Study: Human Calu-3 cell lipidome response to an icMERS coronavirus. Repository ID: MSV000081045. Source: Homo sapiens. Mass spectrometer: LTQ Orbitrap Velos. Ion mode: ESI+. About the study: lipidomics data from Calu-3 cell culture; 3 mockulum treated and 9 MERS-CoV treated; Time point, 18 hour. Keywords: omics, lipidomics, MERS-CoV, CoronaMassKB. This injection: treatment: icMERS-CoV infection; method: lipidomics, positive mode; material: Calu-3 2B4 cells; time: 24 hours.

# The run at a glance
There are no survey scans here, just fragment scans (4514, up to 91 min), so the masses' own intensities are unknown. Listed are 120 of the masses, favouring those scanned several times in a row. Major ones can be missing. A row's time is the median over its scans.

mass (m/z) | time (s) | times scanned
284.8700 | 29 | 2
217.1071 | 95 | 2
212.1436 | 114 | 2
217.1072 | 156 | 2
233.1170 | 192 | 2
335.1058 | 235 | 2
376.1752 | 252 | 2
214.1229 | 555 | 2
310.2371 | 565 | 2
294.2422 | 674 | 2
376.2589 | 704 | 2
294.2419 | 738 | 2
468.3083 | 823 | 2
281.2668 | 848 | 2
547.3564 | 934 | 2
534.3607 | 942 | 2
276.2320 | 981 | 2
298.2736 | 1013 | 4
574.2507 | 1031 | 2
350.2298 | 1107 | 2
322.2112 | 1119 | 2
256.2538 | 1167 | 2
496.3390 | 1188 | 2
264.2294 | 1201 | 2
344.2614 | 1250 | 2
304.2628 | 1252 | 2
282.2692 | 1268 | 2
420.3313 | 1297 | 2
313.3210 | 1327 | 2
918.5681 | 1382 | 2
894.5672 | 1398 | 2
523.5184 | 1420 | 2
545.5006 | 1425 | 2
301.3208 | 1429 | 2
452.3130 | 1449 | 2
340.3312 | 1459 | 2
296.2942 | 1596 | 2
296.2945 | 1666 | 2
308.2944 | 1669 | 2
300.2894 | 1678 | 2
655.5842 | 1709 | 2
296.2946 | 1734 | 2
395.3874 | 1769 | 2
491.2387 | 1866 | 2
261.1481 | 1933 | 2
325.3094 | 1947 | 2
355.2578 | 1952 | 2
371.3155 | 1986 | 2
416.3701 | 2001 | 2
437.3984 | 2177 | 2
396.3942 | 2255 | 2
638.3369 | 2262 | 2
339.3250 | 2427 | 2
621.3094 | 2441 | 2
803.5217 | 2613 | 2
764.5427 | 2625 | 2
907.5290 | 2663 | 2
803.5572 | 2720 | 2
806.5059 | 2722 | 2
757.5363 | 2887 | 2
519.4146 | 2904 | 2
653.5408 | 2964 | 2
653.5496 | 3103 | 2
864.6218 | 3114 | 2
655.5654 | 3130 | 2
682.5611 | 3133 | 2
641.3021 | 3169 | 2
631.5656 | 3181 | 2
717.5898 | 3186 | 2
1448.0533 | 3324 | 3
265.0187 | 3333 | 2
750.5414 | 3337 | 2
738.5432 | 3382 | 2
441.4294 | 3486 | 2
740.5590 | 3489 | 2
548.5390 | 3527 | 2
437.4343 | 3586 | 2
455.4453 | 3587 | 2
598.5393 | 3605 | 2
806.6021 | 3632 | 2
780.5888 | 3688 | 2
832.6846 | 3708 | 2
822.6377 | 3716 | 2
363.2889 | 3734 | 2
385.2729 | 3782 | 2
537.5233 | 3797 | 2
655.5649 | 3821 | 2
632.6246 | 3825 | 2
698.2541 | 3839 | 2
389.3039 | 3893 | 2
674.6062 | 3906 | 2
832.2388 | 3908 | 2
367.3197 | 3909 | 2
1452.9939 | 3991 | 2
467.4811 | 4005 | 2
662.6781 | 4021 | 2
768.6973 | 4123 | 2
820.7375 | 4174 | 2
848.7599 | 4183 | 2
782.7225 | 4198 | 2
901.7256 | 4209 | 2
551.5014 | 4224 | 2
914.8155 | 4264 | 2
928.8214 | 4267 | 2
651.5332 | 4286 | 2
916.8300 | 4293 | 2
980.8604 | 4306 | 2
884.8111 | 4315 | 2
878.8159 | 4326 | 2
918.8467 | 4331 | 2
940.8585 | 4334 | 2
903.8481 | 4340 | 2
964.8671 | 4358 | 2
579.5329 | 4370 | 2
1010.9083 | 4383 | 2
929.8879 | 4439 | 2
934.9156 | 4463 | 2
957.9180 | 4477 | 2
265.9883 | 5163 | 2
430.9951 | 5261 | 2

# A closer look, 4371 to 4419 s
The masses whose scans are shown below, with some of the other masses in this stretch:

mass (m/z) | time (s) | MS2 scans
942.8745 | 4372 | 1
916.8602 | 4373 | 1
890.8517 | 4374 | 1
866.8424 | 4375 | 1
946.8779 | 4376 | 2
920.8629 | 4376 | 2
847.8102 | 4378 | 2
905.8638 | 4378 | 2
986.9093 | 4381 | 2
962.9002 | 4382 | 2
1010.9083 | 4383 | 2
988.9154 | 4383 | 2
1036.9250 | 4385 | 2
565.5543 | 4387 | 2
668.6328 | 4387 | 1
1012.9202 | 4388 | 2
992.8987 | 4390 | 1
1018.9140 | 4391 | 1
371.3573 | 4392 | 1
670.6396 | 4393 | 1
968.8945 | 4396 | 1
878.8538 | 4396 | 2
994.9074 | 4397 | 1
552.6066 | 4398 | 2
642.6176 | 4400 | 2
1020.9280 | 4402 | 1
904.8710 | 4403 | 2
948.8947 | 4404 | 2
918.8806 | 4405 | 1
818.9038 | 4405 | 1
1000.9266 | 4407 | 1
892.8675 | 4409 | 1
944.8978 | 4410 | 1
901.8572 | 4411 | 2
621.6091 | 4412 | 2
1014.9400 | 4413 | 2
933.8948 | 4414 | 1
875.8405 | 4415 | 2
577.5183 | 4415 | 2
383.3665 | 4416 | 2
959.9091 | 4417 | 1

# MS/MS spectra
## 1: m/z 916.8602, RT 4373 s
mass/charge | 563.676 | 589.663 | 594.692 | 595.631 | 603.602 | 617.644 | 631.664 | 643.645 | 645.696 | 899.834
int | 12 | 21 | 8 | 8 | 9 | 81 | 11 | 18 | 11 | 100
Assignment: Ion formula probably C59H112NO5+. What was isolated is the M+2 isotope of that ion.

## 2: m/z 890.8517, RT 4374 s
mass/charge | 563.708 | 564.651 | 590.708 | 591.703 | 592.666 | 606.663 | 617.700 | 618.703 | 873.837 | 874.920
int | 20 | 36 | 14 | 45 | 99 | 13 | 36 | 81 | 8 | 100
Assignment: Ion formula probably C57H112NO5+. A better scan would help confirm this.

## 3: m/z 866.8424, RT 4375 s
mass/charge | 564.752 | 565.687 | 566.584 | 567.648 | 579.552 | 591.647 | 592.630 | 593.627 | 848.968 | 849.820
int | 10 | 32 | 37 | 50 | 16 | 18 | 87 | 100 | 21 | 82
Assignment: Ion formula probably C55H110NO5+. What was isolated is the M+2 isotope of that ion.

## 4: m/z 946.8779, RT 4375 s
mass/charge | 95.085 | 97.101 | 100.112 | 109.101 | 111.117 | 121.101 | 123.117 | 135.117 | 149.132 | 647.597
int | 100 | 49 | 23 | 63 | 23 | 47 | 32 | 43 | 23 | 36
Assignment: Composition C60H116NO6+; not identified further. Likely class: Glycerolipids.
Annotated peaks: m/z 647.597 C42H79O4+; m/z 149.132 C11H17+; m/z 135.117 C10H15+; m/z 123.117 C9H15+; m/z 121.101 C9H13+; m/z 111.117 C8H15+; m/z 109.101 C8H13+; m/z 97.101 C7H13+; m/z 95.085 C7H11+

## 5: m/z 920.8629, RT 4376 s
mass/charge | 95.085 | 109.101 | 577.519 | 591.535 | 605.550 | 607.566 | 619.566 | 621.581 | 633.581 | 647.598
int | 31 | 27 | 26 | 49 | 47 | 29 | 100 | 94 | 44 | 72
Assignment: Level 3: TG 55:1 | C58H110O6 | [M+NH4]+.
Annotated peaks: m/z 647.598 C42H79O4+; m/z 633.581 C41H77O4+; m/z 621.581 C40H77O4+; m/z 619.566 C40H75O4+; m/z 607.566 C39H75O4+; m/z 605.550 C39H73O4+; m/z 591.535 C38H71O4+; m/z 577.519 C37H69O4+; m/z 109.101 C8H13+; m/z 95.085 C7H11+

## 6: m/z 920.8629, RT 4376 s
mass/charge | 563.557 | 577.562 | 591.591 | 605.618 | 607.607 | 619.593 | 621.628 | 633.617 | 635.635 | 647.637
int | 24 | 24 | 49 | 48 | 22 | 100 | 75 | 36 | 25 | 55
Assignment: Ion formula probably C58H114NO6+.

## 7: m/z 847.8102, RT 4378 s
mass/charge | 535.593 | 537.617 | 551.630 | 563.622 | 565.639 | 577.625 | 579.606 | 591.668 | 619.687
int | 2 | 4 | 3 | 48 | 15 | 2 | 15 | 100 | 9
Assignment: Ion formula probably C55H107O5+. A better scan would help confirm this.

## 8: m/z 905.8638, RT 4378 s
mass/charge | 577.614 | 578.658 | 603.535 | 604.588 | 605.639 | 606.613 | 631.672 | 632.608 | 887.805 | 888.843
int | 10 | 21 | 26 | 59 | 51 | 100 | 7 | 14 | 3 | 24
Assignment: Ion formula probably C57H113N2O5+. A better scan would help confirm this.

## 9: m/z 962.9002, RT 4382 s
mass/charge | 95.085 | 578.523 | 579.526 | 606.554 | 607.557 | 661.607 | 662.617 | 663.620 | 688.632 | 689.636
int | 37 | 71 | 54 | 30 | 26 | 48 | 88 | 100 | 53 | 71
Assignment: Ion formula probably C61H118NO6+. What was isolated is the M+2 isotope of that ion.

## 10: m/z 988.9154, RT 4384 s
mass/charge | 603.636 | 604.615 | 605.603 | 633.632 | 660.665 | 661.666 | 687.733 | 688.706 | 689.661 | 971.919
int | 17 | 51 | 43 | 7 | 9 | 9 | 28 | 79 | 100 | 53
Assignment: Ion formula probably C63H120NO6+. What was isolated is the M+2 isotope of that ion.

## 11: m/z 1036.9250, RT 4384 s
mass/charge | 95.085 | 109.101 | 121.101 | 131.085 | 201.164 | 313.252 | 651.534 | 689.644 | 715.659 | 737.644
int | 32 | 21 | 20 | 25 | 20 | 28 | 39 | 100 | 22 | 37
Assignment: Ion formula probably C67H122NO6+.
Annotated peaks: m/z 737.644 C49H85O4+; m/z 715.659 C47H87O4+; m/z 689.644 C45H85O4+; m/z 651.534 C43H71O4+; m/z 313.252 C22H33O+; m/z 201.164 C15H21+; m/z 131.085 C10H11+; m/z 121.101 C9H13+; m/z 109.101 C8H13+; m/z 95.085 C7H11+

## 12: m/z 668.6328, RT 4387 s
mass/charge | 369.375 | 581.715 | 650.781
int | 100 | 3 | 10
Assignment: Composition C45H82NO2+; not identified further. A better scan would help confirm this.

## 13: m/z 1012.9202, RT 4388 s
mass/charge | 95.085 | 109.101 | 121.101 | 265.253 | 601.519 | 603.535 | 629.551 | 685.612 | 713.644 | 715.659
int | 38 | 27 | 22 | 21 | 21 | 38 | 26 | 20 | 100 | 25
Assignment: [M+NH4]+ of TG 62:4, C65H118O6 (rule-based lipid annotation). Sum composition; the individual chains are not resolved.
Annotated peaks: m/z 715.659 C47H87O4+; m/z 713.644 C47H85O4+; m/z 685.612 C45H81O4+; m/z 629.551 C41H73O4+; m/z 603.535 C39H71O4+; m/z 601.519 C39H69O4+; m/z 265.253 C18H33O+; m/z 121.101 C9H13+; m/z 109.101 C8H13+; m/z 95.085 C7H11+

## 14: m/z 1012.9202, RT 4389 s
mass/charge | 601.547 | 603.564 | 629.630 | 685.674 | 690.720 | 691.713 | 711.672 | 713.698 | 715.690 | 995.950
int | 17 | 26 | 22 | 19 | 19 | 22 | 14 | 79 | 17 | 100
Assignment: Ion formula probably C65H120NO6+. What was isolated is the M+2 isotope of that ion.

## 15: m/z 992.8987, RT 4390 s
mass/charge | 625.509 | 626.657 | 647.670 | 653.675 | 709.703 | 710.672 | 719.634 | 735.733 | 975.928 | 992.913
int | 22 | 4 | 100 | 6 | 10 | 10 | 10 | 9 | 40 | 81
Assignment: Ion formula probably C65H118NO5+. A better scan would help confirm this.
Annotated peaks: m/z 719.634 C49H83O3+; m/z 647.670 C44H87O2+; m/z 626.657 C44H84N+; m/z 625.509 C40H67NO4+•

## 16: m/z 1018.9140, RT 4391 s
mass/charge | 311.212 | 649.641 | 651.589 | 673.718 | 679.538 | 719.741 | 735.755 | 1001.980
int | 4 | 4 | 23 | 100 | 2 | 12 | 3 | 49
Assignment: Ion formula probably C67H120NO5+. A better scan would help confirm this.

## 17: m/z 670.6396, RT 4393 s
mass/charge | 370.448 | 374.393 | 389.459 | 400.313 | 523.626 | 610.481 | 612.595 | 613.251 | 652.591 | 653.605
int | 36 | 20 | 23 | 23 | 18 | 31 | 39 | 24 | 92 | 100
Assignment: Ion formula probably C45H82NO2+. What was isolated is the M+2 isotope of that ion.

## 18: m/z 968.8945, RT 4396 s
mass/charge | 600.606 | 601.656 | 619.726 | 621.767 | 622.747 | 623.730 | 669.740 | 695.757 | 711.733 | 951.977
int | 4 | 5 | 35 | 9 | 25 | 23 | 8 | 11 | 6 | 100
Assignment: Ion formula probably C63H118NO5+. A better scan would help confirm this.

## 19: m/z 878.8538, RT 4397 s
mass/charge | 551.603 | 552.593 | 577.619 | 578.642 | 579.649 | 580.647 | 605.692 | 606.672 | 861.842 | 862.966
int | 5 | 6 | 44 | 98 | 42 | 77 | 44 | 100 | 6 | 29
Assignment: Ion formula probably C56H112NO5+. A better scan would help confirm this.

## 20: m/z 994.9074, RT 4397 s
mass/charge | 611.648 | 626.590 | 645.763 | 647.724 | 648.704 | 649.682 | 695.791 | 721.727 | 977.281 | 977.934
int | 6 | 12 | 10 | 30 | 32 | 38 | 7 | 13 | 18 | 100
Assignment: Ion formula probably C65H118NO5+. What was isolated is the M+2 isotope of that ion.

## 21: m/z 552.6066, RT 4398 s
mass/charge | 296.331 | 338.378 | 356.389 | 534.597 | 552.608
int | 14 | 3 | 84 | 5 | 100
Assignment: Composition C37H78NO+; not identified further.
Annotated peaks: m/z 552.608 C37H78NO+ precursor; m/z 534.597 C37H76N+; m/z 356.389 C23H50NO+; m/z 338.378 C23H48N+; m/z 296.331 C20H42N+

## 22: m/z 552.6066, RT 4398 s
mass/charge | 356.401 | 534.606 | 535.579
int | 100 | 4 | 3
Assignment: Ion formula probably C37H78NO+.

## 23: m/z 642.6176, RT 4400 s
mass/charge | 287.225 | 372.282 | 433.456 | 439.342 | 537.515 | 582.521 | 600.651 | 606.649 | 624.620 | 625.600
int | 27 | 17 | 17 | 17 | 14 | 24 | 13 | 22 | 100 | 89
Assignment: Ion formula probably C43H80NO2+.

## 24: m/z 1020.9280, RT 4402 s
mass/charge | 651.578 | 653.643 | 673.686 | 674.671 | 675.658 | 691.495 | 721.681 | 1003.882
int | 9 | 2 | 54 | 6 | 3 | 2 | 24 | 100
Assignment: Ion formula probably C67H122NO5+. A better scan would help confirm this.

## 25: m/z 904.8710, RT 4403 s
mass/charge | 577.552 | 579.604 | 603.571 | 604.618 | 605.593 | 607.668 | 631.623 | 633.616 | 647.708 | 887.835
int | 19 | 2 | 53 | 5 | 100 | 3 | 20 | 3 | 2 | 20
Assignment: Ion formula probably C58H114NO5+. A better scan would help confirm this.

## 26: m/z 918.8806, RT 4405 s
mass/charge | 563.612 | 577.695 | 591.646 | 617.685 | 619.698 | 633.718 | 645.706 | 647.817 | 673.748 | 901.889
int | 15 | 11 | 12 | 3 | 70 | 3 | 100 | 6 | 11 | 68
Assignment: Ion formula probably C59H116NO5+. A better scan would help confirm this.

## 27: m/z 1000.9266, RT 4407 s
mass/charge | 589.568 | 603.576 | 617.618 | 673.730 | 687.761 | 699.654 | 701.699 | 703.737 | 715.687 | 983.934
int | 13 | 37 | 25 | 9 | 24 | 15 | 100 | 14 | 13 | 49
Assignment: Ion formula probably C64H122NO6+.

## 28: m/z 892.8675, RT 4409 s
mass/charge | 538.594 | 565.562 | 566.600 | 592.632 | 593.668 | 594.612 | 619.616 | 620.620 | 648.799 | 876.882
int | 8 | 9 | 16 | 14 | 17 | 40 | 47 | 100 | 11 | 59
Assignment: Ion formula probably C57H114NO5+.

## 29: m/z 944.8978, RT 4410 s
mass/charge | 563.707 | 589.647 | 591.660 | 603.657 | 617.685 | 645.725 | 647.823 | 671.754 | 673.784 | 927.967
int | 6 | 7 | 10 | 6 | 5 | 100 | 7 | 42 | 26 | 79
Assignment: Ion formula probably C61H118NO5+. A better scan would help confirm this.

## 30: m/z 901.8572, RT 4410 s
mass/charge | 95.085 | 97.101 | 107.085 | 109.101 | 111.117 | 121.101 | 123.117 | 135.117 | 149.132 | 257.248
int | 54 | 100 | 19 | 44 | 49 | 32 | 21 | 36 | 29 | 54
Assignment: Ion formula probably C59H113O5+.
Annotated peaks: m/z 257.248 C16H33O2+; m/z 149.132 C11H17+; m/z 135.117 C10H15+; m/z 123.117 C9H15+; m/z 121.101 C9H13+; m/z 111.117 C8H15+; m/z 109.101 C8H13+; m/z 107.085 C8H11+; m/z 97.101 C7H13+; m/z 95.085 C7H11+

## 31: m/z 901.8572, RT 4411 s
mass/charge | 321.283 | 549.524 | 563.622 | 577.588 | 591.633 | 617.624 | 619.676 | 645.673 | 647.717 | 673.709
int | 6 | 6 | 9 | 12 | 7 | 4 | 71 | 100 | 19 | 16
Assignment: Composition C59H113O5+; not identified further. A better scan would help confirm this.

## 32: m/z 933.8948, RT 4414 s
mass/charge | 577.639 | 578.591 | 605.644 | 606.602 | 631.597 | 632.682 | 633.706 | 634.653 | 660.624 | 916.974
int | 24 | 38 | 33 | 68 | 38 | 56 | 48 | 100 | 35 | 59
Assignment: Ion formula probably C59H117N2O5+. A better scan would help confirm this.

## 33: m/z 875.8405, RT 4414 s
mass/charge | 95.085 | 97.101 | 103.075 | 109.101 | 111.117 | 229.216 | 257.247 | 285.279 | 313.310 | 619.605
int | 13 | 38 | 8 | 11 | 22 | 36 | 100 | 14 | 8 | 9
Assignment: Likely formula C57H110O5 ([M+H]+, ion C57H111O5+). Likely class: Glycerolipids.
Annotated peaks: m/z 619.605 C41H79O3+; m/z 313.310 C20H41O2+; m/z 285.279 C18H37O2+; m/z 257.247 C16H33O2+; m/z 229.216 C14H29O2+; m/z 111.117 C8H15+; m/z 109.101 C8H13+; m/z 103.075 C5H11O2+; m/z 97.101 C7H13+; m/z 95.085 C7H11+

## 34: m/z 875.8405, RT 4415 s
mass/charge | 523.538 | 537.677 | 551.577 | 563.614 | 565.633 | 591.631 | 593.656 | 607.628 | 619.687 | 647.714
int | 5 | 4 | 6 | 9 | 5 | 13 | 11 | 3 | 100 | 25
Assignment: Composition C57H111O5+; not identified further. A better scan would help confirm this. Some main peaks are unassigned, so the spectrum may be mixed.

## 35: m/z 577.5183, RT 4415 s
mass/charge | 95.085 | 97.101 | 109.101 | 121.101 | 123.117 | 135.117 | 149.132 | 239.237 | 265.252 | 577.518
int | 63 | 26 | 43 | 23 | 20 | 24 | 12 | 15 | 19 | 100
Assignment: Composition C37H69O4+; not identified further. Likely class: Glycerolipids.
Annotated peaks: m/z 577.518 C37H69O4+ precursor; m/z 265.252 C18H33O+; m/z 239.237 C16H31O+; m/z 149.132 C11H17+; m/z 135.117 C10H15+; m/z 123.117 C9H15+; m/z 121.101 C9H13+; m/z 109.101 C8H13+; m/z 97.101 C7H13+; m/z 95.085 C7H11+

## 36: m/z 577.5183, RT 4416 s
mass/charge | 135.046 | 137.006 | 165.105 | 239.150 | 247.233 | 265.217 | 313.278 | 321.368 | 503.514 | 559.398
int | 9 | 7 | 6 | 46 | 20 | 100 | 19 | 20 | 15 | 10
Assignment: Ion formula probably C37H69O4+.

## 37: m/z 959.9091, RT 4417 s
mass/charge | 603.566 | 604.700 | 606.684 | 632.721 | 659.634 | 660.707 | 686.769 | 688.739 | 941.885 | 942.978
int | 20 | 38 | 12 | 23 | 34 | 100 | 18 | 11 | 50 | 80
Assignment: Ion formula probably C61H119N2O5+. This ion alone may not settle the call.

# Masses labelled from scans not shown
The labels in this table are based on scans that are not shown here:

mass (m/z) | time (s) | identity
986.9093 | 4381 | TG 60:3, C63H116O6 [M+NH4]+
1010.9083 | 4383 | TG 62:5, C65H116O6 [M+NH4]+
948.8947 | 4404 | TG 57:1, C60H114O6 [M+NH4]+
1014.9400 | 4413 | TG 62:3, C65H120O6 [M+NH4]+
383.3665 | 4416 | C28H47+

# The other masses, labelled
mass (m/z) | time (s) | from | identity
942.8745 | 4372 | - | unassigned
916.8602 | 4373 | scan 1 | perhaps an isotope peak of C59H112NO5+
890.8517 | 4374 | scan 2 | tentatively C57H112NO5+
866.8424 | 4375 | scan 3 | perhaps an isotope peak of C55H110NO5+
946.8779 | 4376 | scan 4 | C60H116NO6+
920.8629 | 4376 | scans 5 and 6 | TG 55:1, C58H110O6 [M+NH4]+
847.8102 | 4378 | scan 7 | tentatively C55H107O5+
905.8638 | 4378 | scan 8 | tentatively C57H113N2O5+
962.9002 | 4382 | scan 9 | perhaps an isotope peak of C61H118NO6+
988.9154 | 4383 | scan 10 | perhaps an isotope peak of C63H120NO6+
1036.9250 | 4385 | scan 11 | tentatively C67H122NO6+
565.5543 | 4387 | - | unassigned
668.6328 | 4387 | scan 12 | probably C45H82NO2+
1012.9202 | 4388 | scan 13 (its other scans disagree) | TG 62:4, C65H118O6 [M+NH4]+
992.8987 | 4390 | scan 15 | tentatively C65H118NO5+
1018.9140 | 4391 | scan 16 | tentatively C67H120NO5+
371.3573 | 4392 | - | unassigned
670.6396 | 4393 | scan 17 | perhaps an isotope peak of C45H82NO2+
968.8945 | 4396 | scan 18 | tentatively C63H118NO5+
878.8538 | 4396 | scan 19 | tentatively C56H112NO5+
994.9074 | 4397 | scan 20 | perhaps an isotope peak of C65H118NO5+
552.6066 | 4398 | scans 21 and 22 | C37H78NO+
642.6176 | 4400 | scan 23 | tentatively C43H80NO2+
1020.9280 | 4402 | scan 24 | tentatively C67H122NO5+
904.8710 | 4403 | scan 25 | tentatively C58H114NO5+
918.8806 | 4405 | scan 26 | tentatively C59H116NO5+
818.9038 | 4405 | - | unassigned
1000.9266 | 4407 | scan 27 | tentatively C64H122NO6+
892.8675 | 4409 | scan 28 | tentatively C57H114NO5+
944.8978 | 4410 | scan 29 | tentatively C61H118NO5+
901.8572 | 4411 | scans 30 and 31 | tentatively C59H113O5+
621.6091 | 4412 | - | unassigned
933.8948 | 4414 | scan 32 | tentatively C59H117N2O5+
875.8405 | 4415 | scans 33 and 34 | probably C57H110O5 [M+H]+
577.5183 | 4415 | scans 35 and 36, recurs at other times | C37H69O4+ (perhaps background, or a peak's tail)
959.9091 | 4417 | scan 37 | tentatively C61H119N2O5+